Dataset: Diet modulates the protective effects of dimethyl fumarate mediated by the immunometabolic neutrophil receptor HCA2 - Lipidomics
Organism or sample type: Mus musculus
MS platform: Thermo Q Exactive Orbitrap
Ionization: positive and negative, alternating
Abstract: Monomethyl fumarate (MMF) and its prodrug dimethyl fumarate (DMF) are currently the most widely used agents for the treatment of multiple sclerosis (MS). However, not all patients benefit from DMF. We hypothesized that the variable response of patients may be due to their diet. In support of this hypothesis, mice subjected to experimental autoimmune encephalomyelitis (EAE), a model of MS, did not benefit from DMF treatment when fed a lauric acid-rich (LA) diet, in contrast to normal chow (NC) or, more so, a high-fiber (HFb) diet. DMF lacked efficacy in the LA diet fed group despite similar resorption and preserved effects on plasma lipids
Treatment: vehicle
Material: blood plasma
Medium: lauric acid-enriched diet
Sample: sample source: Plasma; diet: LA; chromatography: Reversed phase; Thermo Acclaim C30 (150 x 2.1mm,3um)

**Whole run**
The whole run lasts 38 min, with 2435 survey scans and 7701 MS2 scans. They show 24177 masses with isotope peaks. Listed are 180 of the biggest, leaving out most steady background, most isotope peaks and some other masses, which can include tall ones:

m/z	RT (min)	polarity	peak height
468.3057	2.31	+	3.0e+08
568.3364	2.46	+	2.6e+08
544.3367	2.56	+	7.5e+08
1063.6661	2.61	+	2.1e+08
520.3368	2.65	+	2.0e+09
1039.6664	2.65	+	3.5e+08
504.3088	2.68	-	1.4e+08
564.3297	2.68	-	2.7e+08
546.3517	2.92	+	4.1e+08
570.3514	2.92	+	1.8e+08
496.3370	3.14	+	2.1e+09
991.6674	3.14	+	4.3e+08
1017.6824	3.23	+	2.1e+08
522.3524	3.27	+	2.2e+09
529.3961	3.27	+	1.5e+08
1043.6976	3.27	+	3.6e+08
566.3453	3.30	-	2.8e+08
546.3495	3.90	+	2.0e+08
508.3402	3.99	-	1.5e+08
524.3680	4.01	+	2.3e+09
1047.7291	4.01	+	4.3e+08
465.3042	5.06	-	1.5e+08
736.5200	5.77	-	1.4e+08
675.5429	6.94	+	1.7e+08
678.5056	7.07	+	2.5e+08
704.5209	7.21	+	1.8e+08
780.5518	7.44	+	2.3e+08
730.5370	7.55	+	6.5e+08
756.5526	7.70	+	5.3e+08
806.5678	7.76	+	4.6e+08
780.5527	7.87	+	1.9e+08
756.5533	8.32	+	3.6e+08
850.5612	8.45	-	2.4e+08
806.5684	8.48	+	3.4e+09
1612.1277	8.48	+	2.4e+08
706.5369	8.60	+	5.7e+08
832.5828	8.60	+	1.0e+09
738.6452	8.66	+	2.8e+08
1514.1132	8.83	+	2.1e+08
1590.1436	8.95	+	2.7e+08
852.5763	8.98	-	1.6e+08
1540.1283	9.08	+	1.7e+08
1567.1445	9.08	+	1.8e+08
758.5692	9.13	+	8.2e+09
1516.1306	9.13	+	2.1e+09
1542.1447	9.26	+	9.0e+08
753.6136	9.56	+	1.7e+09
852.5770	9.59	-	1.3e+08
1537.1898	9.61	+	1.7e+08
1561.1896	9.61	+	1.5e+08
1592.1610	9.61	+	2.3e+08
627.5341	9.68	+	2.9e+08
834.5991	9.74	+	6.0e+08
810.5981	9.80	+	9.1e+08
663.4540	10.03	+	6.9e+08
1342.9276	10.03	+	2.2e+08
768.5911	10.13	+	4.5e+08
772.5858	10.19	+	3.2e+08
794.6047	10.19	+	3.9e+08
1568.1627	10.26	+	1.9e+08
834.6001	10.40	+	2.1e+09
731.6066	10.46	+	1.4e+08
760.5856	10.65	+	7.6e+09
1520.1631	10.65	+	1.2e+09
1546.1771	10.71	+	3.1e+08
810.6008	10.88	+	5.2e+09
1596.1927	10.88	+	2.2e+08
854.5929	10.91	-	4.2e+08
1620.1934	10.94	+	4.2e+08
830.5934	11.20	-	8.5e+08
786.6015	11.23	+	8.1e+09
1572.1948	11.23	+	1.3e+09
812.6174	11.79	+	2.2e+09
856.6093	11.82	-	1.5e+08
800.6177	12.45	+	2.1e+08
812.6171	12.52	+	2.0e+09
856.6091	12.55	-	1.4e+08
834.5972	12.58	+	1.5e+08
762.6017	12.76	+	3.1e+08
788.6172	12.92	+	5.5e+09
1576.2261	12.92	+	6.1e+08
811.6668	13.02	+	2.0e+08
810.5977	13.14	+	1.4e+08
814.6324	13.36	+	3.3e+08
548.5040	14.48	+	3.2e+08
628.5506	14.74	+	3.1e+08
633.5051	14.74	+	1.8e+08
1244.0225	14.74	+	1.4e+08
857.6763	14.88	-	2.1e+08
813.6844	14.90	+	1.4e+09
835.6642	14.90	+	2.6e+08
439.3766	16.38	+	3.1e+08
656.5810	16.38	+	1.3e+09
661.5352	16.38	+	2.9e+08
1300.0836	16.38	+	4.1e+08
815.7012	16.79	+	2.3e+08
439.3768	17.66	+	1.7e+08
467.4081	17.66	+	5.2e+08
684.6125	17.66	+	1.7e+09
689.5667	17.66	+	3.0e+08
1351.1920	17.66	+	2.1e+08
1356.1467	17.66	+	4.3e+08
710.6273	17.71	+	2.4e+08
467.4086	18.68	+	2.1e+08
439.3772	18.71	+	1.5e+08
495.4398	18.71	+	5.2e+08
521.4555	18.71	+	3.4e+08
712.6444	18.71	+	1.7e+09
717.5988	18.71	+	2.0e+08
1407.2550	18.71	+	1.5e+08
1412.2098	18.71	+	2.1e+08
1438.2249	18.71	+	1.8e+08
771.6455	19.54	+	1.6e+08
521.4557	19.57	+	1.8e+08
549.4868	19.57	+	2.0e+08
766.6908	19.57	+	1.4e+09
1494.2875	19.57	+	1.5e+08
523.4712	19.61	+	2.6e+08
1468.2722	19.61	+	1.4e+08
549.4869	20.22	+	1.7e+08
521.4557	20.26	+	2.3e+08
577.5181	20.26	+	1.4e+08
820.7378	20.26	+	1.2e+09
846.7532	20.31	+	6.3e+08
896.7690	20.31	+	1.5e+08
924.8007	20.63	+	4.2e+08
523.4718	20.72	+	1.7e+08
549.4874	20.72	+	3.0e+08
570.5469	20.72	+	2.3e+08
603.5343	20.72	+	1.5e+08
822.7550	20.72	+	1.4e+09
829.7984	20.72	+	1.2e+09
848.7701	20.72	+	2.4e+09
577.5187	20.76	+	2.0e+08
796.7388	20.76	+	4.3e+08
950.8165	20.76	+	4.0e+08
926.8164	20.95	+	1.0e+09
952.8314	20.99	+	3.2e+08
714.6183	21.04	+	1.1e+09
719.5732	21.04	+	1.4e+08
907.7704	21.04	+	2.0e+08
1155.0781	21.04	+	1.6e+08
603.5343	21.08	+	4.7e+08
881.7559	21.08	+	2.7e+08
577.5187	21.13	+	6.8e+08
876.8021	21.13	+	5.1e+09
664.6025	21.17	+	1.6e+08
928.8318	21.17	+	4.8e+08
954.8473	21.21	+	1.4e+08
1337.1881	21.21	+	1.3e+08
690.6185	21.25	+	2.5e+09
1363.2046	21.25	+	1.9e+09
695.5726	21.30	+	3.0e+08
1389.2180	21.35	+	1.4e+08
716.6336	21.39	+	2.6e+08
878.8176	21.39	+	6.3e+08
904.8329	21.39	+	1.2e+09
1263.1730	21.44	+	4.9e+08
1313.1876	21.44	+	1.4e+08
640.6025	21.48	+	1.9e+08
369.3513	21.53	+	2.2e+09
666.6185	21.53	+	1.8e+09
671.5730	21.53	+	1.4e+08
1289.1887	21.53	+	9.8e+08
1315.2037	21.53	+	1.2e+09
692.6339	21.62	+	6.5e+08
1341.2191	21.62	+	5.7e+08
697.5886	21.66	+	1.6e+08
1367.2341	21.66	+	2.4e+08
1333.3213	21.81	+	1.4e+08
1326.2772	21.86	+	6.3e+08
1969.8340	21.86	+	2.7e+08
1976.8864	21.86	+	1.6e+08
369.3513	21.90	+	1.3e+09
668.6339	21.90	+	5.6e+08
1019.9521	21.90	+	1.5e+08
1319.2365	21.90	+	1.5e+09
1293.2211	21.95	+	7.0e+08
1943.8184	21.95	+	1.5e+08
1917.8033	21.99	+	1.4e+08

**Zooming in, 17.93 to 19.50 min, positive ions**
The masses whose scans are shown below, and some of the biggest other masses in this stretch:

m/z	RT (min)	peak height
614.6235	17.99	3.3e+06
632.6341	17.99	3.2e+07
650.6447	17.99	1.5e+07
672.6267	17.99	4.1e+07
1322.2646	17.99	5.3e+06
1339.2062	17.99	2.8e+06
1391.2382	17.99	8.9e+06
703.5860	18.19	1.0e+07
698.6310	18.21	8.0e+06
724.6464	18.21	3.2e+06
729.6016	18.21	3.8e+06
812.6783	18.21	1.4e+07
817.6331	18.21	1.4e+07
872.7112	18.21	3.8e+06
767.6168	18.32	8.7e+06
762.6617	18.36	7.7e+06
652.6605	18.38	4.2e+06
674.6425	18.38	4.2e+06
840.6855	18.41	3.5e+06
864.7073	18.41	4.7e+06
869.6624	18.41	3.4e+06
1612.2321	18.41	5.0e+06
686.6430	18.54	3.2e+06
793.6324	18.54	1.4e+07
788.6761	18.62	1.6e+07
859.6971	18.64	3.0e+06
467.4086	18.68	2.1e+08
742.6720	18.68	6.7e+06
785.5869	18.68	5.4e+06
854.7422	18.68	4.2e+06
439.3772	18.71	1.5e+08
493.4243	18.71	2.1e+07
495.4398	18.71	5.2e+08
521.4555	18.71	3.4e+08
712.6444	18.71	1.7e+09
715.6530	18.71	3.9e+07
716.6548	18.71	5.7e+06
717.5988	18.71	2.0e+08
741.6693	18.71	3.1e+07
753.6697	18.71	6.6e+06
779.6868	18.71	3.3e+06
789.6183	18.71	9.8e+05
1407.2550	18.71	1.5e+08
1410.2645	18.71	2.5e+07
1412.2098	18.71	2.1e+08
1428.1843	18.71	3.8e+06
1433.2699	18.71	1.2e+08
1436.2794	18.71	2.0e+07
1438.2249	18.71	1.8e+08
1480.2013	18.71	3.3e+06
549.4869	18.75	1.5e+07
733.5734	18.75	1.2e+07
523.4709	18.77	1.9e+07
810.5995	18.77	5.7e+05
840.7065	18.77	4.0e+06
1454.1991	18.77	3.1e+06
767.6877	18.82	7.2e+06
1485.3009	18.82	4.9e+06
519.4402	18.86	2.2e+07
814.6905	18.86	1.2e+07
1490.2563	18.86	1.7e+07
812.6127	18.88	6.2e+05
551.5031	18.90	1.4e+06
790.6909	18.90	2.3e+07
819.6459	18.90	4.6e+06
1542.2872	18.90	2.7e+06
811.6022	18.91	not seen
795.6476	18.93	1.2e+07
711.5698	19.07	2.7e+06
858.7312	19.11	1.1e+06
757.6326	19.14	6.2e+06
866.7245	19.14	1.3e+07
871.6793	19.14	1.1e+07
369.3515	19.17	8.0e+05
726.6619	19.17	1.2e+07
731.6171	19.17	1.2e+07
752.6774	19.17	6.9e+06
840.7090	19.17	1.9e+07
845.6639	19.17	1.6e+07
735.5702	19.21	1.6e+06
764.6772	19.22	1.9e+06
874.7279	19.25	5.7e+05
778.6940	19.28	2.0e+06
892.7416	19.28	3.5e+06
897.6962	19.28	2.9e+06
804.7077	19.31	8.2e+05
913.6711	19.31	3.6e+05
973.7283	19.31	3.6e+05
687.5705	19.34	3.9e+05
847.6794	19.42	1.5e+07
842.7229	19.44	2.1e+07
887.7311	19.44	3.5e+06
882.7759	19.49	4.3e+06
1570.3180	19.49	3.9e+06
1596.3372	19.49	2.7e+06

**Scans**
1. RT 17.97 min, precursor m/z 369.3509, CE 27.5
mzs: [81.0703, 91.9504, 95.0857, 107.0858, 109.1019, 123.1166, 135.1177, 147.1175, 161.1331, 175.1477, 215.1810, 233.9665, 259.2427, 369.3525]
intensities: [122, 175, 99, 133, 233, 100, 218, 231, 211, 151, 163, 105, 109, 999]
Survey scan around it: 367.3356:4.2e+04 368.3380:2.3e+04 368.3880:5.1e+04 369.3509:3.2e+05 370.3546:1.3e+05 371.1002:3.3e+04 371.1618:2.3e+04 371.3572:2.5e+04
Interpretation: Composition C27H45+; not identified further. Likely class: Steroids and steroid derivatives.
Possible structures (probability): 0.26 Cholesterol, CC(C)CCCC(C)C1CCC2C3CC=C4CC(O)CCC4(C)C3CCC12C as [M+H-H2O]+; 0.10 5beta-cholestane-3alpha,7alpha-diol, CC(C)CCCC(C)C1CCC2C3C(O)CC4CC(O)CCC4(C)C3CCC12C as [M+H-2H2O]+; 0.04 5-beta-cholestan-3-beta,6-beta-diol, CC(C)CCCC(C)C1CCC2C3CC(O)C4CC(O)CCC4(C)C3CCC12C as [M+H-2H2O]+; 0.03 CC(CCC(C)(C)C)C1CCC2C3CC=C4CC(O)CCC4(C)C3CCC12C as [M+H-H2O]+; 0.57 something else
Peak assignments: 369.3525 = precursor; 259.2427 = C19H31+; 215.1810 = C16H23+; 175.1477 = C13H19+; 161.1331 = C12H17+; 147.1175 = C11H15+; 135.1177 = C10H15+; 123.1166 = C9H15+; 109.1019 = C8H13+; 107.0858 = C8H11+; 95.0857 = C7H11+; 81.0703 = C6H9+

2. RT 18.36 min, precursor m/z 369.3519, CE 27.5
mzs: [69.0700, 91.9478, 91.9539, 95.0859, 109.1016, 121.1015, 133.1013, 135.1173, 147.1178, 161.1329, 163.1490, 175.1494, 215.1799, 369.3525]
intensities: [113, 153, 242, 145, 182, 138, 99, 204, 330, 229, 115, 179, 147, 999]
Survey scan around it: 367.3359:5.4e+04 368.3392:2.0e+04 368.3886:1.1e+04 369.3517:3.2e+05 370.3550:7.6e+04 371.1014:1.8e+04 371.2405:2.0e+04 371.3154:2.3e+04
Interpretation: [M+H-H2O]+ of C27H46O; a weak lead is Cholesterol, CC(C)CCCC(C)C1CCC2C3CC=C4CC(O)CCC4(C)C3CCC12C or something close to it.
Peak assignments: 369.3525 = precursor; 215.1799 = C16H23+; 175.1494 = C13H19+; 163.1490 = C12H19+; 161.1329 = C12H17+; 147.1178 = C11H15+; 135.1173 = C10H15+; 133.1013 = C10H13+; 121.1015 = C9H13+; 109.1016 = C8H13+; 95.0859 = C7H11+; 69.0700 = C5H9+

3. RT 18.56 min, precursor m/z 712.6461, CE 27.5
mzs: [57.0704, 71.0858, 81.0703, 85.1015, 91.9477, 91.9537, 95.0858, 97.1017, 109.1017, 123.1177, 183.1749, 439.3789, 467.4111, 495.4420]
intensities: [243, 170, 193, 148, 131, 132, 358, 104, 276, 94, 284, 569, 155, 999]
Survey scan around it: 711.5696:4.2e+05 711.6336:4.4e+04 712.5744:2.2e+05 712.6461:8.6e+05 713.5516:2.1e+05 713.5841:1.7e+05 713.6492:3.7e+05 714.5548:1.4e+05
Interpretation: Level 3: TG 40:0 | C43H82O6 | [M+NH4]+. Sum composition; the individual chains are not resolved.
Peak assignments: 495.4420 = C31H59O4+; 467.4111 = C29H55O4+; 439.3789 = C27H51O4+; 183.1749 = C12H23O+; 123.1177 = C9H15+; 109.1017 = C8H13+; 97.1017 = C7H13+; 95.0858 = C7H11+; 85.1015 = C6H13+; 81.0703 = C6H9+; 71.0858 = C5H11+; 57.0704 = C4H9+

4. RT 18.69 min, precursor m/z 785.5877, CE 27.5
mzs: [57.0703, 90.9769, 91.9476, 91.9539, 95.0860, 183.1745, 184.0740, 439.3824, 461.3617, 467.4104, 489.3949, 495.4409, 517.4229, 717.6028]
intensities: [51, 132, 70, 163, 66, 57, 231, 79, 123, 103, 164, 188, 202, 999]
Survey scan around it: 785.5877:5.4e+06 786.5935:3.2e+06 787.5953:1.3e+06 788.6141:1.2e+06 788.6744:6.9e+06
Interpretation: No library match. Formula: undetermined. By mass alone: 95.0860 C7H11+, 57.0703 C4H9+.

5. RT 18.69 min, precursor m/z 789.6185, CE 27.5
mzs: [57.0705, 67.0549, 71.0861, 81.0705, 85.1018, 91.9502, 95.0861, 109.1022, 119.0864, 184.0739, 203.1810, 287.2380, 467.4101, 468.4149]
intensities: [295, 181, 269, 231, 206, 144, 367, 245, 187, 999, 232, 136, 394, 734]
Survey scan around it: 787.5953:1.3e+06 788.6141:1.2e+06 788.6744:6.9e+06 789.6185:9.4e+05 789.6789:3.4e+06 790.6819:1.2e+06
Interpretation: A weak lead: PC 36:1, C44H86NO8P, [M+H]+. What was isolated is the M+1 isotope of that ion. The spectrum may be mixed.

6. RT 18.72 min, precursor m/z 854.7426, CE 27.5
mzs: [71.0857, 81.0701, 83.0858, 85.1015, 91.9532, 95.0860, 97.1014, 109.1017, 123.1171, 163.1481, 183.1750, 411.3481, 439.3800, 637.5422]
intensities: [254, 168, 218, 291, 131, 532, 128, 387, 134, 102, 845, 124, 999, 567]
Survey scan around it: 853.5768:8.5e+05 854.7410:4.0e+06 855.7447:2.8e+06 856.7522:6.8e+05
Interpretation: C51H100NO8+; most likely C51H96O8 as [M+NH4]+. No structure assigned.
Peak assignments: 637.5422 = C39H73O6+; 439.3800 = C27H51O4+; 411.3481 = C25H47O4+; 183.1750 = C12H23O+; 163.1481 = C12H19+; 123.1171 = C9H15+; 109.1017 = C8H13+; 97.1014 = C7H13+; 95.0860 = C7H11+; 85.1015 = C6H13+; 83.0858 = C6H11+; 81.0701 = C6H9+; 71.0857 = C5H11+

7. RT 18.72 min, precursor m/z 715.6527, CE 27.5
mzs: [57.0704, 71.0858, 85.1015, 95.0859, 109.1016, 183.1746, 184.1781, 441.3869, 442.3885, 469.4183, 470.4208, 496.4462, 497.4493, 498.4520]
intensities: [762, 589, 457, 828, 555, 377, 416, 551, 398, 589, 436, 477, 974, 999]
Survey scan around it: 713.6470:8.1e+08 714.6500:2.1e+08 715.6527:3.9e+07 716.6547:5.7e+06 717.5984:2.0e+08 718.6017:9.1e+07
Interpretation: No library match. Candidate ion formulas, none certain: C42H87N2O6+ 0.24. By mass alone: 109.1016 C8H13+, 95.0859 C7H11+, 85.1015 C6H13+, 71.0858 C5H11+, 57.0704 C4H9+.

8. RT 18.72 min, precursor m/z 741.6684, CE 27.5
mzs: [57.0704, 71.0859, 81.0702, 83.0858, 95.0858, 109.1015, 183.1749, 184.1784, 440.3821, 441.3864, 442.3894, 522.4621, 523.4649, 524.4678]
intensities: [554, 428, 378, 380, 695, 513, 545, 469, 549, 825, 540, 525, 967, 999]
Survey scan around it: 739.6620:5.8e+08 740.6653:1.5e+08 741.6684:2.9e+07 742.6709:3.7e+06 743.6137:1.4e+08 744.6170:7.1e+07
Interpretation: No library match. Formula: undetermined. By mass alone: 109.1015 C8H13+, 95.0858 C7H11+, 83.0858 C6H11+, 81.0702 C6H9+, 71.0859 C5H11+, 57.0704 C4H9+.

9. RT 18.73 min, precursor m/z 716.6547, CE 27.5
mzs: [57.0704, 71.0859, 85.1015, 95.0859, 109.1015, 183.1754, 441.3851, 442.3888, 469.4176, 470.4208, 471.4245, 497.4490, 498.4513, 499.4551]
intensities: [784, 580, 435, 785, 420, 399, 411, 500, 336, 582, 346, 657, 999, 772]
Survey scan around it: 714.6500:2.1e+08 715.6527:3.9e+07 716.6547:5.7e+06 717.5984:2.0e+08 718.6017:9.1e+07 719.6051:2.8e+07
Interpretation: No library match. Candidate ion formulas, none certain: C46H86NO4+ 0.46. By mass alone: 109.1015 C8H13+, 95.0859 C7H11+, 85.1015 C6H13+, 71.0859 C5H11+, 57.0704 C4H9+.

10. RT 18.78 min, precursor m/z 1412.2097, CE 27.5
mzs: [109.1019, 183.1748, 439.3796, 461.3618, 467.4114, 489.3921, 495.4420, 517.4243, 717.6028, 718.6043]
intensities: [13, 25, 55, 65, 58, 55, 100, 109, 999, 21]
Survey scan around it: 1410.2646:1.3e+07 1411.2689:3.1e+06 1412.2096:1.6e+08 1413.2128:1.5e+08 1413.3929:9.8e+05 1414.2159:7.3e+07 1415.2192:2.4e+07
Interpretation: This mass peaks at the same time as that of scan 3, and together they fit one molecule, C43H82O6, as [M+NH4]+ there and [2M+Na]+ here. That would make the ion C86H164NaO12+.

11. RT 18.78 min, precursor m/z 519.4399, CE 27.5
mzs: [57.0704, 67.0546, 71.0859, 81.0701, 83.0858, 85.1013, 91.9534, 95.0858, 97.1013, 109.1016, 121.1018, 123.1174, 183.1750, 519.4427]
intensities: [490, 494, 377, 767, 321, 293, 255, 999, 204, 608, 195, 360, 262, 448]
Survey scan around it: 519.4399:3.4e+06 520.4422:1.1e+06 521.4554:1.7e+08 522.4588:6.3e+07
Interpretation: Tentative composition C33H59O4+.
Peak assignments: 519.4427 = precursor; 183.1750 = C12H23O+; 123.1174 = C9H15+; 121.1018 = C9H13+; 109.1016 = C8H13+; 97.1013 = C7H13+; 95.0858 = C7H11+; 85.1013 = C6H13+; 83.0858 = C6H11+; 81.0701 = C6H9+; 71.0859 = C5H11+; 67.0546 = C5H7+; 57.0704 = C4H9+

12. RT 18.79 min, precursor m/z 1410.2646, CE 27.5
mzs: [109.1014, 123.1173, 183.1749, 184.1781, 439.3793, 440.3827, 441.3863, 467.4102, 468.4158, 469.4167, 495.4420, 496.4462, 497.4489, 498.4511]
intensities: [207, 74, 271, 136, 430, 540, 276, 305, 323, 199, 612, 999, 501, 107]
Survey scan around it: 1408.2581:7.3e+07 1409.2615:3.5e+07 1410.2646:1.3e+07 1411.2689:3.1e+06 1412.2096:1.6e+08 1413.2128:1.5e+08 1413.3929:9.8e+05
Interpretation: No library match. Formula: undetermined. By mass alone: 123.1173 C9H15+.

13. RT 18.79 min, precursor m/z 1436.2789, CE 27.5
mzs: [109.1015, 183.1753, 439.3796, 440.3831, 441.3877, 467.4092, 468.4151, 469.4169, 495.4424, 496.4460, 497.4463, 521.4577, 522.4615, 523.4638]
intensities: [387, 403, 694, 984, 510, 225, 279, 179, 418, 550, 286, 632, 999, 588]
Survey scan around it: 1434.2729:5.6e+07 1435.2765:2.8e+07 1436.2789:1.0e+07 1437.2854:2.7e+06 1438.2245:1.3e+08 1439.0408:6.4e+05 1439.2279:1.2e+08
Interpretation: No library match. Formula: undetermined. By mass alone: 109.1015 C8H13+.

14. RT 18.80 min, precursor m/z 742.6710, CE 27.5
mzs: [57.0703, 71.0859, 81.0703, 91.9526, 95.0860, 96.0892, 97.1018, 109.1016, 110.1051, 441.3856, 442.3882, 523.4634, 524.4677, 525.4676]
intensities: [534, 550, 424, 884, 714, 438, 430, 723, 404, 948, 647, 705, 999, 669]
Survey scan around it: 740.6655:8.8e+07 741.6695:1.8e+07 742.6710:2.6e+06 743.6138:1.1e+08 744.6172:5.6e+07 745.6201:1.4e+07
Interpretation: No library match. Formula: undetermined. By mass alone: 109.1016 C8H13+, 97.1018 C7H13+, 95.0860 C7H11+, 81.0703 C6H9+, 71.0859 C5H11+, 57.0703 C4H9+.

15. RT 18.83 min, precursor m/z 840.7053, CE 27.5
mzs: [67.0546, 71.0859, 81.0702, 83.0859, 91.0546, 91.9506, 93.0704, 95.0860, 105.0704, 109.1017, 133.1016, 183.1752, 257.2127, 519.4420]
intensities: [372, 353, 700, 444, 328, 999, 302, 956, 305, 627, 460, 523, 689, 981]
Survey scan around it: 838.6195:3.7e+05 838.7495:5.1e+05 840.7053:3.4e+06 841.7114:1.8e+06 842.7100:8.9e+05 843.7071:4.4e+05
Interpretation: Tentative composition C53H94NO6+. Likely class: Glycerolipids.
Peak assignments: 519.4420 = C33H59O4+; 257.2127 = C15H29O3+; 183.1752 = C12H23O+; 133.1016 = C10H13+; 109.1017 = C8H13+; 105.0704 = C8H9+; 95.0860 = C7H11+; 93.0704 = C7H9+; 91.0546 = C7H7+; 83.0859 = C6H11+; 81.0702 = C6H9+; 71.0859 = C5H11+; 67.0546 = C5H7+

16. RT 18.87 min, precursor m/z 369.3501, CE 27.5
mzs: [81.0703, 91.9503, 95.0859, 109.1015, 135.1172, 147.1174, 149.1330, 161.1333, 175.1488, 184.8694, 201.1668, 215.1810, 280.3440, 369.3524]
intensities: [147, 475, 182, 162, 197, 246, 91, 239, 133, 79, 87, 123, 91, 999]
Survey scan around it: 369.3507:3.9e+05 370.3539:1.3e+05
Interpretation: Tentative composition C27H45+. Likely class: Steroids and steroid derivatives.
Peak assignments: 369.3524 = precursor; 215.1810 = C16H23+; 175.1488 = C13H19+; 161.1333 = C12H17+; 149.1330 = C11H17+; 147.1174 = C11H15+; 135.1172 = C10H15+; 109.1015 = C8H13+; 95.0859 = C7H11+; 81.0703 = C6H9+

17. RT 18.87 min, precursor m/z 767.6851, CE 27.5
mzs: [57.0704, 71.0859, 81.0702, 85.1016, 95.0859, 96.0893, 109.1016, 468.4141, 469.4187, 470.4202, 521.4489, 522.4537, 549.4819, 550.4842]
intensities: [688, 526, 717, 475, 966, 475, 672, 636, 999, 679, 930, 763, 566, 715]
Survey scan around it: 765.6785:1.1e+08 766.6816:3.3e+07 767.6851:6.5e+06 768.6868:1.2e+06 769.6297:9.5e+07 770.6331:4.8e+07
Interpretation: Tentative composition C46H91N2O6+. This ion alone may not settle the call.
Peak assignments: 550.4842 = C34H64NO4+; 549.4819 = C30H65N2O6+; 522.4537 = C32H60NO4+; 470.4202 = C28H56NO4+; 109.1016 = C8H13+; 95.0859 = C7H11+; 85.1016 = C6H13+; 81.0702 = C6H9+; 71.0859 = C5H11+; 57.0704 = C4H9+

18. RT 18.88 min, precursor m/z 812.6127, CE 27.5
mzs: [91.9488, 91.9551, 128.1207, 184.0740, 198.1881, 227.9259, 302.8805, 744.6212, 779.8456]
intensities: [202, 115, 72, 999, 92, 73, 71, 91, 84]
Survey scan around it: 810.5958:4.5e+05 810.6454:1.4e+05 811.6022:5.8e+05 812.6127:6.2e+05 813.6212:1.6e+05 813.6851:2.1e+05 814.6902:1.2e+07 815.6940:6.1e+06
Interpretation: Tentative composition C46H85NO8P+. What was isolated is the M+2 isotope of that ion.

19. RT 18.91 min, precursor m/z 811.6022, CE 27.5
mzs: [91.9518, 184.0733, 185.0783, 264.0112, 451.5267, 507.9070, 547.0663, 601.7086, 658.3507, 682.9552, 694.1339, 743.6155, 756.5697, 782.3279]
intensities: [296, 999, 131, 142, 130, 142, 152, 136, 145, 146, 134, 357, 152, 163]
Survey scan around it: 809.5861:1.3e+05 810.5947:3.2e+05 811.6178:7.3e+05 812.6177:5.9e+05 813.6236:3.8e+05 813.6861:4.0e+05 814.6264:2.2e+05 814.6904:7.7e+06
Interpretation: Tentative composition C46H85NO8P+. What was isolated is the M+1 isotope of that ion.

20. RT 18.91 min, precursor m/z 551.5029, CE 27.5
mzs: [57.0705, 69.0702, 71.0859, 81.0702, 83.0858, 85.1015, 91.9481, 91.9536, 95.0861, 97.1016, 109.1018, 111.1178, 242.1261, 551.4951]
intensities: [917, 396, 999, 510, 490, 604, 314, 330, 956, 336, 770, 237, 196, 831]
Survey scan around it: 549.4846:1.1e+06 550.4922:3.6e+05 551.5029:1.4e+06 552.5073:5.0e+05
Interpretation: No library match. Candidate ion formulas, none certain: C35H67O4+ 0.80. If C35H67O4+: assigned product ions: 111.1178 C8H15+, 109.1018 C8H13+, 97.1016 C7H13+, 95.0861 C7H11+, 85.1015 C6H13+, 83.0858 C6H11+, 81.0702 C6H9+, 71.0859 C5H11+, 69.0702 C5H9+, 57.0705 C4H9+.

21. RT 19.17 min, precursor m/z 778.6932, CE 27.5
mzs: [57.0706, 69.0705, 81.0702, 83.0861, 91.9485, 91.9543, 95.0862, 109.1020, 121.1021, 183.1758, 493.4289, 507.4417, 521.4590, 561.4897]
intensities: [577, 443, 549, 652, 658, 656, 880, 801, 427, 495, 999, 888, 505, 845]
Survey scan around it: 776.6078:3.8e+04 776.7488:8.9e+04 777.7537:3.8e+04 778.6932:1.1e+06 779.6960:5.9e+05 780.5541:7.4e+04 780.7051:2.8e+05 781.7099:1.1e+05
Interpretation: Composition C48H92NO6+; not identified further. Likely class: Glycerolipids.
Peak assignments: 561.4897 = C36H65O4+; 521.4590 = C33H61O4+; 507.4417 = C32H59O4+; 493.4289 = C31H57O4+; 183.1758 = C12H23O+; 121.1021 = C9H13+; 109.1020 = C8H13+; 95.0862 = C7H11+; 83.0861 = C6H11+; 81.0702 = C6H9+; 69.0705 = C5H9+; 57.0706 = C4H9+

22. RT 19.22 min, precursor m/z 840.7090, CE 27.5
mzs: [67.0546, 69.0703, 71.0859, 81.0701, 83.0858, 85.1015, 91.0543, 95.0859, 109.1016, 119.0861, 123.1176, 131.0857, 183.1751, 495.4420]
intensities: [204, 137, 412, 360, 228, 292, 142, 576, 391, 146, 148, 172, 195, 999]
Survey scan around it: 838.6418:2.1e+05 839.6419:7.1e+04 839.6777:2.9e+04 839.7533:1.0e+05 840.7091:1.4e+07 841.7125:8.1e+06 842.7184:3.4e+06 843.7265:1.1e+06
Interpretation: Lipid: TG 50:6 (C53H90O6, [M+NH4]+). Only the total of carbons and double bonds is known.
Peak assignments: 495.4420 = C31H59O4+; 183.1751 = C12H23O+; 131.0857 = C10H11+; 123.1176 = C9H15+; 119.0861 = C9H11+; 109.1016 = C8H13+; 95.0859 = C7H11+; 91.0543 = C7H7+; 85.1015 = C6H13+; 83.0858 = C6H11+; 81.0701 = C6H9+; 71.0859 = C5H11+; 69.0703 = C5H9+; 67.0546 = C5H7+

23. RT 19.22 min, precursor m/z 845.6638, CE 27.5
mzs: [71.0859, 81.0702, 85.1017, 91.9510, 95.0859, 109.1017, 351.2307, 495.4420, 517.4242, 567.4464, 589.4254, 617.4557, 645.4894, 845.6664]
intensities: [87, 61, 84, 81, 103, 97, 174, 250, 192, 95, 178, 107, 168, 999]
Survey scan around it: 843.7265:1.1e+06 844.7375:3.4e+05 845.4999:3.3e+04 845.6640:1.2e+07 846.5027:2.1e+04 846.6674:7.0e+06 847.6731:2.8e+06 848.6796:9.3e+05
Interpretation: Appears at about the same time as scan 22, and the two masses fit one molecule, C53H90O6, as [M+NH4]+ there and [M+Na]+ here. That would make the ion C53H90NaO6+.
Peak assignments: 845.6664 = precursor; 645.4894 = C41H66NaO4+; 617.4557 = C39H62NaO4+; 589.4254 = C37H58NaO4+; 567.4464 = C37H59O4+; 109.1017 = C8H13+; 95.0859 = C7H11+; 85.1017 = C6H13+; 81.0702 = C6H9+; 71.0859 = C5H11+

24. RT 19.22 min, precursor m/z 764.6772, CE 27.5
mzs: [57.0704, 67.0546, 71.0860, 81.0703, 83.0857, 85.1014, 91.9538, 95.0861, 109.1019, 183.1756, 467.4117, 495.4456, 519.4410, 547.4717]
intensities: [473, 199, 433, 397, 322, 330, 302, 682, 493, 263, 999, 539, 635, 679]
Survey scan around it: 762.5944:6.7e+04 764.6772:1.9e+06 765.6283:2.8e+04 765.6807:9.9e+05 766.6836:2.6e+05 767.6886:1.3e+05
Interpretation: triacylglycerol; TG 44:2; C47H86O6; [M+NH4]+. Only the total of carbons and double bonds is known.
Peak assignments: 547.4717 = C35H63O4+; 519.4410 = C33H59O4+; 495.4456 = C31H59O4+; 467.4117 = C29H55O4+; 183.1756 = C12H23O+; 109.1019 = C8H13+; 95.0861 = C7H11+; 85.1014 = C6H13+; 83.0857 = C6H11+; 81.0703 = C6H9+; 71.0860 = C5H11+; 67.0546 = C5H7+; 57.0704 = C4H9+

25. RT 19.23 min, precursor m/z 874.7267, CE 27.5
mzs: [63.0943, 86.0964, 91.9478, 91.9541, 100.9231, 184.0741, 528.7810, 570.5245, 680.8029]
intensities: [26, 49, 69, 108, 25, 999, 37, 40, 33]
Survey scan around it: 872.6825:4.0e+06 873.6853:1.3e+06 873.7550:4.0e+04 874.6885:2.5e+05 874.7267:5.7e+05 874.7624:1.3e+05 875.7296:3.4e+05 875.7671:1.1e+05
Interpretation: Lipid: PC 42:0 (C50H100NO8P, [M+H]+).
Peak assignments: 184.0741 = C5H15NO4P+; 86.0964 = C5H12N+

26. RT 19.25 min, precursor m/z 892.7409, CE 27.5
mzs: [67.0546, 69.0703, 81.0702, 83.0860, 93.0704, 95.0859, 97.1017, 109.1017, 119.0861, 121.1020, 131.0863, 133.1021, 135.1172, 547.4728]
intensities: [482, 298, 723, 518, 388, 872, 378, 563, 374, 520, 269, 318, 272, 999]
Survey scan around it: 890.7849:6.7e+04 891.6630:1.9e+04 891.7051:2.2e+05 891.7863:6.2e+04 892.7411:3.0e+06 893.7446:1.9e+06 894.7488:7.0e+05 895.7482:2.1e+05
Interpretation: C57H98NO6+; most likely C57H94O6 as [M+NH4]+. No structure assigned. Likely class: Glycerolipids.
Peak assignments: 547.4728 = C35H63O4+; 135.1172 = C10H15+; 133.1021 = C10H13+; 131.0863 = C10H11+; 121.1020 = C9H13+; 119.0861 = C9H11+; 109.1017 = C8H13+; 97.1017 = C7H13+; 95.0859 = C7H11+; 93.0704 = C7H9+; 83.0860 = C6H11+; 81.0702 = C6H9+; 69.0703 = C5H9+; 67.0546 = C5H7+

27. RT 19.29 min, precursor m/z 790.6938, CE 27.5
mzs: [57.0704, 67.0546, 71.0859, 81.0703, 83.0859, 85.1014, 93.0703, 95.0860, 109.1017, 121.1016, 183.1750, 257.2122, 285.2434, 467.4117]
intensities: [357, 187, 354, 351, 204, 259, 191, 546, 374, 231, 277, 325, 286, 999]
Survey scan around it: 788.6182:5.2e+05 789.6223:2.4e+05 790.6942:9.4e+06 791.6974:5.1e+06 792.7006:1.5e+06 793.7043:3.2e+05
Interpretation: C49H92NO6+; most likely C49H88O6 as [M+NH4]+. No structure assigned. Likely class: Glycerolipids.
Peak assignments: 467.4117 = C29H55O4+; 285.2434 = C17H33O3+; 257.2122 = C15H29O3+; 183.1750 = C12H23O+; 121.1016 = C9H13+; 109.1017 = C8H13+; 95.0860 = C7H11+; 93.0703 = C7H9+; 85.1014 = C6H13+; 83.0859 = C6H11+; 81.0703 = C6H9+; 71.0859 = C5H11+; 67.0546 = C5H7+; 57.0704 = C4H9+

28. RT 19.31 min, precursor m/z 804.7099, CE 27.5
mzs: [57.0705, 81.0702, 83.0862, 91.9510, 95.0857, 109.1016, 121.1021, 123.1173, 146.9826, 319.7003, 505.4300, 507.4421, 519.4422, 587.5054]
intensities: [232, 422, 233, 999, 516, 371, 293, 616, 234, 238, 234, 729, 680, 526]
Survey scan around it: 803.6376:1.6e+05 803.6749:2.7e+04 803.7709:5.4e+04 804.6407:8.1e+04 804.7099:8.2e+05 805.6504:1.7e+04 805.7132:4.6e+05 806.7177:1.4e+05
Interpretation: triacylglycerol; TG 47:3; C50H90O6; [M+NH4]+.
Peak assignments: 587.5054 = C38H67O4+; 519.4422 = C33H59O4+; 507.4421 = C32H59O4+; 505.4300 = C32H57O4+; 123.1173 = C9H15+; 121.1021 = C9H13+; 109.1016 = C8H13+; 95.0857 = C7H11+; 83.0862 = C6H11+; 81.0702 = C6H9+; 57.0705 = C4H9+

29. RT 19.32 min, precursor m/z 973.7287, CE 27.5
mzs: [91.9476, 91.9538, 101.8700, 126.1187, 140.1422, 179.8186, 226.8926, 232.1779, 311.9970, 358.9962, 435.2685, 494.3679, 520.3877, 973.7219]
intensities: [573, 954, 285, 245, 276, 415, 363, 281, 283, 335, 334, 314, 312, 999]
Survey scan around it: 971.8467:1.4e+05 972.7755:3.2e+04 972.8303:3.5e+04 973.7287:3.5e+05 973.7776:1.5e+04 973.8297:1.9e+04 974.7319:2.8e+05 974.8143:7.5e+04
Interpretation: Composition C63H98NaO6+; not identified further. This scan alone may not settle the call. Much of the strong signal is not assigned to this ion.

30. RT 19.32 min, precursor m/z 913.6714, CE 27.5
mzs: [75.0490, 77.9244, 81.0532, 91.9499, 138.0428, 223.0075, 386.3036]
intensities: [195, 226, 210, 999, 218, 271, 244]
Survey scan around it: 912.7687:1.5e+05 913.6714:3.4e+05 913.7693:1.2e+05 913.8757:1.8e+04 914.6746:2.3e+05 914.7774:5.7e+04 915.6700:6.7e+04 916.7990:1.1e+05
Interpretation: Elutes with scan 26, and together they fit one molecule, C57H94O6, as [M+NH4]+ there and [M+K]+ here. So this ion is probably C57H94KO6+.

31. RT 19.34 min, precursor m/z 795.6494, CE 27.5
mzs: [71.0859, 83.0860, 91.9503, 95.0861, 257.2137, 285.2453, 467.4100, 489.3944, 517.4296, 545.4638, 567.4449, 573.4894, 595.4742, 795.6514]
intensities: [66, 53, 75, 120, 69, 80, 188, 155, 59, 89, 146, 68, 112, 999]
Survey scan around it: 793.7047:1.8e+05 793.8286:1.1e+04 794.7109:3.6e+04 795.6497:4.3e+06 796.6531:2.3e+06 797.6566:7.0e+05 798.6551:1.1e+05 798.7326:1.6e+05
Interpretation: Comes out with scan 27, and the two masses fit one molecule, C49H88O6, as [M+NH4]+ there and [M+Na]+ here. So this ion is probably C49H88NaO6+.
Peak assignments: 795.6514 = precursor; 595.4742 = C37H64NaO4+; 567.4449 = C35H60NaO4+; 517.4296 = C33H57O4+; 285.2453 = C17H33O3+; 257.2137 = C15H29O3+; 95.0861 = C7H11+; 83.0860 = C6H11+; 71.0859 = C5H11+

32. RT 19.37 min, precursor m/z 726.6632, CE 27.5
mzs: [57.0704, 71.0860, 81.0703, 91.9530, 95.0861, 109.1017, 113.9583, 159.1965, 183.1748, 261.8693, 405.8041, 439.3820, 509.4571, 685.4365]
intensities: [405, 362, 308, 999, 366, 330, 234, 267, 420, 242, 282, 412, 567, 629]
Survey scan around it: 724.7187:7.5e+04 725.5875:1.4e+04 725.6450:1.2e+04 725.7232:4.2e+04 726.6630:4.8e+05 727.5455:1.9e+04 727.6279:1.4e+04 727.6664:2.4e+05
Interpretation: triacylglycerol; TG 41:0; C44H84O6; [M+NH4]+.
Peak assignments: 509.4571 = C32H61O4+; 439.3820 = C27H51O4+; 183.1748 = C12H23O+; 109.1017 = C8H13+; 95.0861 = C7H11+; 81.0703 = C6H9+; 71.0860 = C5H11+; 57.0704 = C4H9+

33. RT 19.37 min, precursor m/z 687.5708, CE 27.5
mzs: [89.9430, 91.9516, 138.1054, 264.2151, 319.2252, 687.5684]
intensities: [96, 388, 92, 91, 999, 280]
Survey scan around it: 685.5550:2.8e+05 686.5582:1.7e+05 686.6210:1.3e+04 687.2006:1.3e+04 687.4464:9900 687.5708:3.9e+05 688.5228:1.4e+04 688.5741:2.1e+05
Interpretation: Likely the lipid CE 18:2;O (C45H76O3, [M+Na]+). This scan alone may not settle the call.

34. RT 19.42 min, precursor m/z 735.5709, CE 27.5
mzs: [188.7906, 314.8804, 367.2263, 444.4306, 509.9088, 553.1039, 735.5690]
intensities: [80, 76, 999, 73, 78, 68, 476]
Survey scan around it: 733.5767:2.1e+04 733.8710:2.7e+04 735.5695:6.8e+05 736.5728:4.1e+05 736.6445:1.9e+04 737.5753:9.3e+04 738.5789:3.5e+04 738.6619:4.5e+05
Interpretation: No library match. Candidate ion formulas, none certain: C51H75O3+ 0.10.

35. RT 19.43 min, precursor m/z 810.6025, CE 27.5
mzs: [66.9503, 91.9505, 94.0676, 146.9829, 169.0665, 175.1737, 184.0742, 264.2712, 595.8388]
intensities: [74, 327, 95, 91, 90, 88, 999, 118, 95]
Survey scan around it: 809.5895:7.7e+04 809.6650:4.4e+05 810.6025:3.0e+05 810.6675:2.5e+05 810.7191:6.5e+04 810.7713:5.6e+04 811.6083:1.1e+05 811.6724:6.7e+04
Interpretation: C46H85NO8P+; most likely C46H84NO8P as [M+H]+. No structure assigned. Likely class: Glycerophospholipids. The spectrum may be mixed.
Peak assignments: 264.2712 = C18H34N+; 184.0742 = C5H15NO4P+; 169.0665 = C12H9O+

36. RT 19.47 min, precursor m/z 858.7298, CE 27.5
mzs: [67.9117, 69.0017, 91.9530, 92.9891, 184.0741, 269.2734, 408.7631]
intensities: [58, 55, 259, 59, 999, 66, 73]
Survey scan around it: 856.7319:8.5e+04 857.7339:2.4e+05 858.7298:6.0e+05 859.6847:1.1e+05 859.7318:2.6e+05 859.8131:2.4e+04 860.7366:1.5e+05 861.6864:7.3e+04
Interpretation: [M+H]+ of PC O-42:1, C50H100NO7P (rule-based lipid annotation).
Peak assignments: 184.0741 = C5H15NO4P+

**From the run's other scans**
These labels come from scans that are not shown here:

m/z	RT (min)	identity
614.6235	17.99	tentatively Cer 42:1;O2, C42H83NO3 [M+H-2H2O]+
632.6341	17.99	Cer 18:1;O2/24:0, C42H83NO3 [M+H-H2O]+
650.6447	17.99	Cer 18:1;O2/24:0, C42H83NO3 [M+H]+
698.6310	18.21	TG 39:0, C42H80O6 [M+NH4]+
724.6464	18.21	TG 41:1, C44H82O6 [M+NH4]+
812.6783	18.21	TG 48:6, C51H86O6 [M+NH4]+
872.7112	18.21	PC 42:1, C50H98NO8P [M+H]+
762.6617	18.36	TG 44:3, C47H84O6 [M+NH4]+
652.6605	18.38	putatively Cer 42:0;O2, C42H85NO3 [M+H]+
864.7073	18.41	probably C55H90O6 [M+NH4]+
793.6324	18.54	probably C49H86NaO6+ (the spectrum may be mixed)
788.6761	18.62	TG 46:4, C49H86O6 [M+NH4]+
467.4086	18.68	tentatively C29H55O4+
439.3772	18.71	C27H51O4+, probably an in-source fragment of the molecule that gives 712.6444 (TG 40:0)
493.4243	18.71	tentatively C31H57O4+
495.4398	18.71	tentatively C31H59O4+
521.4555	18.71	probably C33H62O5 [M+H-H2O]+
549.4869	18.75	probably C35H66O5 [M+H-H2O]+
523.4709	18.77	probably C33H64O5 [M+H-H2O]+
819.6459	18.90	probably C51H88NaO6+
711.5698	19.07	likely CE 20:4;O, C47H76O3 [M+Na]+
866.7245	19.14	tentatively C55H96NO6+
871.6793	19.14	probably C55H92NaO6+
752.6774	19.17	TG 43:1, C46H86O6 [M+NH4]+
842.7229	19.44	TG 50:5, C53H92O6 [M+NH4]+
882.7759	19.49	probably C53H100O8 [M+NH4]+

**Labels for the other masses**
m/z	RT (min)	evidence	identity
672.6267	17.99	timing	probably [M+Na]+ of the molecule that gives 650.6447 (Cer 18:1;O2/24:0)
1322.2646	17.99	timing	probably [2M+Na]+ of the molecule that gives 650.6447 (Cer 18:1;O2/24:0)
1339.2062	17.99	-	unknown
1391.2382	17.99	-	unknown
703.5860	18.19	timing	probably [M+Na]+ of the molecule that gives 698.6310 (TG 39:0)
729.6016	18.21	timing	probably [M+Na]+ of the molecule that gives 724.6464 (TG 41:1)
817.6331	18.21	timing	probably [M+Na]+ of the molecule that gives 812.6783 (TG 48:6)
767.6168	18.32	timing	probably [M+Na]+ of the molecule that gives 762.6617 (TG 44:3)
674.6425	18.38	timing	probably [M+Na]+ of the molecule that gives 652.6605 (putatively Cer 42:0;O2)
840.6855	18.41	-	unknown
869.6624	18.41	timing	probably [M+Na]+ of the molecule that gives 864.7073 (C55H90O6)
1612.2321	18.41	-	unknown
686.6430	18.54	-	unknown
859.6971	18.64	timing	probably [M+Na]+ of the molecule that gives 854.7422 (C51H96O8)
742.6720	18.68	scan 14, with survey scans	probably an isotope peak of 738.6593
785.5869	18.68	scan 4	unknown
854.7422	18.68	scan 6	probably C51H96O8 [M+NH4]+
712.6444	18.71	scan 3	TG 40:0, C43H82O6 [M+NH4]+
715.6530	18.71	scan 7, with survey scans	probably an isotope peak of 712.6444
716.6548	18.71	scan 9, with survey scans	probably an isotope peak of 712.6444
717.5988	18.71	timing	probably [M+Na]+ of the molecule that gives 712.6444 (TG 40:0)
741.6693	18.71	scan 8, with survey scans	probably an isotope peak of 738.6593
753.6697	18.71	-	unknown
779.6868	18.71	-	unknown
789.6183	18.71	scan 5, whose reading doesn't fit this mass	unknown
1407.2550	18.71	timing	probably [2M+NH4]+ of the molecule that gives 712.6444 (TG 40:0)
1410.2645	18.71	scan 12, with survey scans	probably an isotope peak of 1407.2550
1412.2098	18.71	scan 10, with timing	probably [2M+Na]+ of the molecule that gives 712.6444 (TG 40:0)
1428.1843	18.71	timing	probably [2M+K]+ of the molecule that gives 712.6444 (TG 40:0)
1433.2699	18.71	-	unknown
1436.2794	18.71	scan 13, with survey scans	probably an isotope peak of 1433.2699
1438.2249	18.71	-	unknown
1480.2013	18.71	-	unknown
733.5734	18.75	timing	probably [M+K]+ of the molecule that gives 712.6444 (TG 40:0)
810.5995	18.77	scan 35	probably C46H84NO8P [M+H]+ (the spectrum may be mixed)
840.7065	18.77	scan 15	tentatively C53H94NO6+
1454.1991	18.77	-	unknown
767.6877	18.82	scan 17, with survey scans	probably an isotope peak of 764.6754, and not the ion that its scan alone suggests
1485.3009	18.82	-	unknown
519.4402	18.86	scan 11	tentatively C33H59O4+
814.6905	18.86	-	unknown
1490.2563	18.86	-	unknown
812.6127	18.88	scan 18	perhaps an isotope peak of C46H85NO8P+
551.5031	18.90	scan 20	unknown
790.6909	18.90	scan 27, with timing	probably [M+NH4]+ of the molecule that gives 795.6476 (C49H88O6)
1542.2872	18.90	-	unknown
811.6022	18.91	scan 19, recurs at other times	perhaps an isotope peak of C46H85NO8P+ (not in the survey scan, so doubtful) (perhaps background, or a peak's tail)
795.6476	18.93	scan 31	probably C49H88O6 [M+Na]+
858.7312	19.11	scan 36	PC O-42:1, C50H100NO7P [M+H]+
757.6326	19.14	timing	probably [M+Na]+ of the molecule that gives 752.6774 (TG 43:1)
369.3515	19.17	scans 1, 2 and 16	tentatively Cholesterol or an isomer, C27H46O [M+H-H2O]+
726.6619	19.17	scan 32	TG 41:0, C44H84O6 [M+NH4]+
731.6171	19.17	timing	probably [M+Na]+ of the molecule that gives 726.6619 (TG 41:0)
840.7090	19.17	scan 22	TG 50:6, C53H90O6 [M+NH4]+
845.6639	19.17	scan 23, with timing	probably [M+Na]+ of the molecule that gives 840.7090 (TG 50:6)
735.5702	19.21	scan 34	unknown
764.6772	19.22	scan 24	TG 44:2, C47H86O6 [M+NH4]+
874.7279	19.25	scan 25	PC 42:0, C50H100NO8P [M+H]+
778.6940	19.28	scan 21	C48H92NO6+
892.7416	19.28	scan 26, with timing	probably [M+NH4]+ of the molecule that gives 913.6711 (tentatively C57H94O6)
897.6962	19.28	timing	probably [M+Na]+ of the molecule that gives 913.6711 (tentatively C57H94O6)
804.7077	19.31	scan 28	TG 47:3, C50H90O6 [M+NH4]+
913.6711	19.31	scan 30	tentatively C57H94KO6+ (the spectrum may be mixed), which with 897.6962 and 892.7416 fits [M+K]+ of C57H94O6
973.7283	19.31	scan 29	probably C63H98NaO6+ (the spectrum may be mixed)
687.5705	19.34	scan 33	likely CE 18:2;O, C45H76O3 [M+Na]+
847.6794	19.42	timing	probably [M+Na]+ of the molecule that gives 842.7229 (TG 50:5)
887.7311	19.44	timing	probably [M+Na]+ of the molecule that gives 882.7759 (C53H100O8)
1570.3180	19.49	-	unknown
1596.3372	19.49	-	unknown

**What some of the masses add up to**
- At 17.99 min, 3 masses probably come from one molecule, Cer 18:1;O2/24:0 (C42H83NO3): 650.6447 [M+H]+, 672.6267 [M+Na]+ and 1322.2646 [2M+Na]+.
- At 18.21 min, 2 masses probably come from one molecule, TG 48:6 (C51H86O6): 812.6783 [M+NH4]+ and 817.6331 [M+Na]+.
- At 18.21 min, 2 masses probably come from one molecule, TG 39:0 (C42H80O6): 698.6310 [M+NH4]+ and 703.5860 [M+Na]+.
- At 18.21 min, 2 masses probably come from one molecule, TG 41:1 (C44H82O6): 724.6464 [M+NH4]+ and 729.6016 [M+Na]+.
- At 18.36 min, 2 masses probably come from one molecule, TG 44:3 (C47H84O6): 762.6617 [M+NH4]+ and 767.6168 [M+Na]+.
- At 18.38 min, 2 masses probably come from one molecule, putatively Cer 42:0;O2 (C42H85NO3): 652.6605 [M+H]+ and 674.6425 [M+Na]+.
- At 18.41 min, 2 masses probably come from one molecule, C55H90O6: 864.7073 [M+NH4]+ and 869.6624 [M+Na]+.
- At 18.68 min, 2 masses probably come from one molecule, C51H96O8: 854.7422 [M+NH4]+ and 859.6971 [M+Na]+.
- At 18.71 min, 7 masses probably come from one molecule, TG 40:0 (C43H82O6): 712.6444 [M+NH4]+, 717.5988 [M+Na]+, 733.5734 [M+K]+, 1412.2098 [2M+Na]+, 1407.2550 [2M+NH4]+, 1428.1843 [2M+K]+ and 439.3772 fragment.
- At 18.93 min, 2 masses probably come from one molecule, C49H88O6: 795.6476 [M+Na]+ and 790.6909 [M+NH4]+.
- At 19.17 min, 2 masses probably come from one molecule, TG 50:6 (C53H90O6): 840.7090 [M+NH4]+ and 845.6639 [M+Na]+.
- At 19.17 min, 2 masses probably come from one molecule, TG 41:0 (C44H84O6): 726.6619 [M+NH4]+ and 731.6171 [M+Na]+.
- At 19.17 min, 2 masses probably come from one molecule, TG 43:1 (C46H86O6): 752.6774 [M+NH4]+ and 757.6326 [M+Na]+.
- At 19.31 min, 3 masses probably come from one molecule, C57H94O6: 913.6711 [M+K]+, 897.6962 [M+Na]+ and 892.7416 [M+NH4]+.
- At 19.44 min, 2 masses probably come from one molecule, TG 50:5 (C53H92O6): 842.7229 [M+NH4]+ and 847.6794 [M+Na]+.
- At 19.49 min, 2 masses probably come from one molecule, C53H100O8: 882.7759 [M+NH4]+ and 887.7311 [M+Na]+.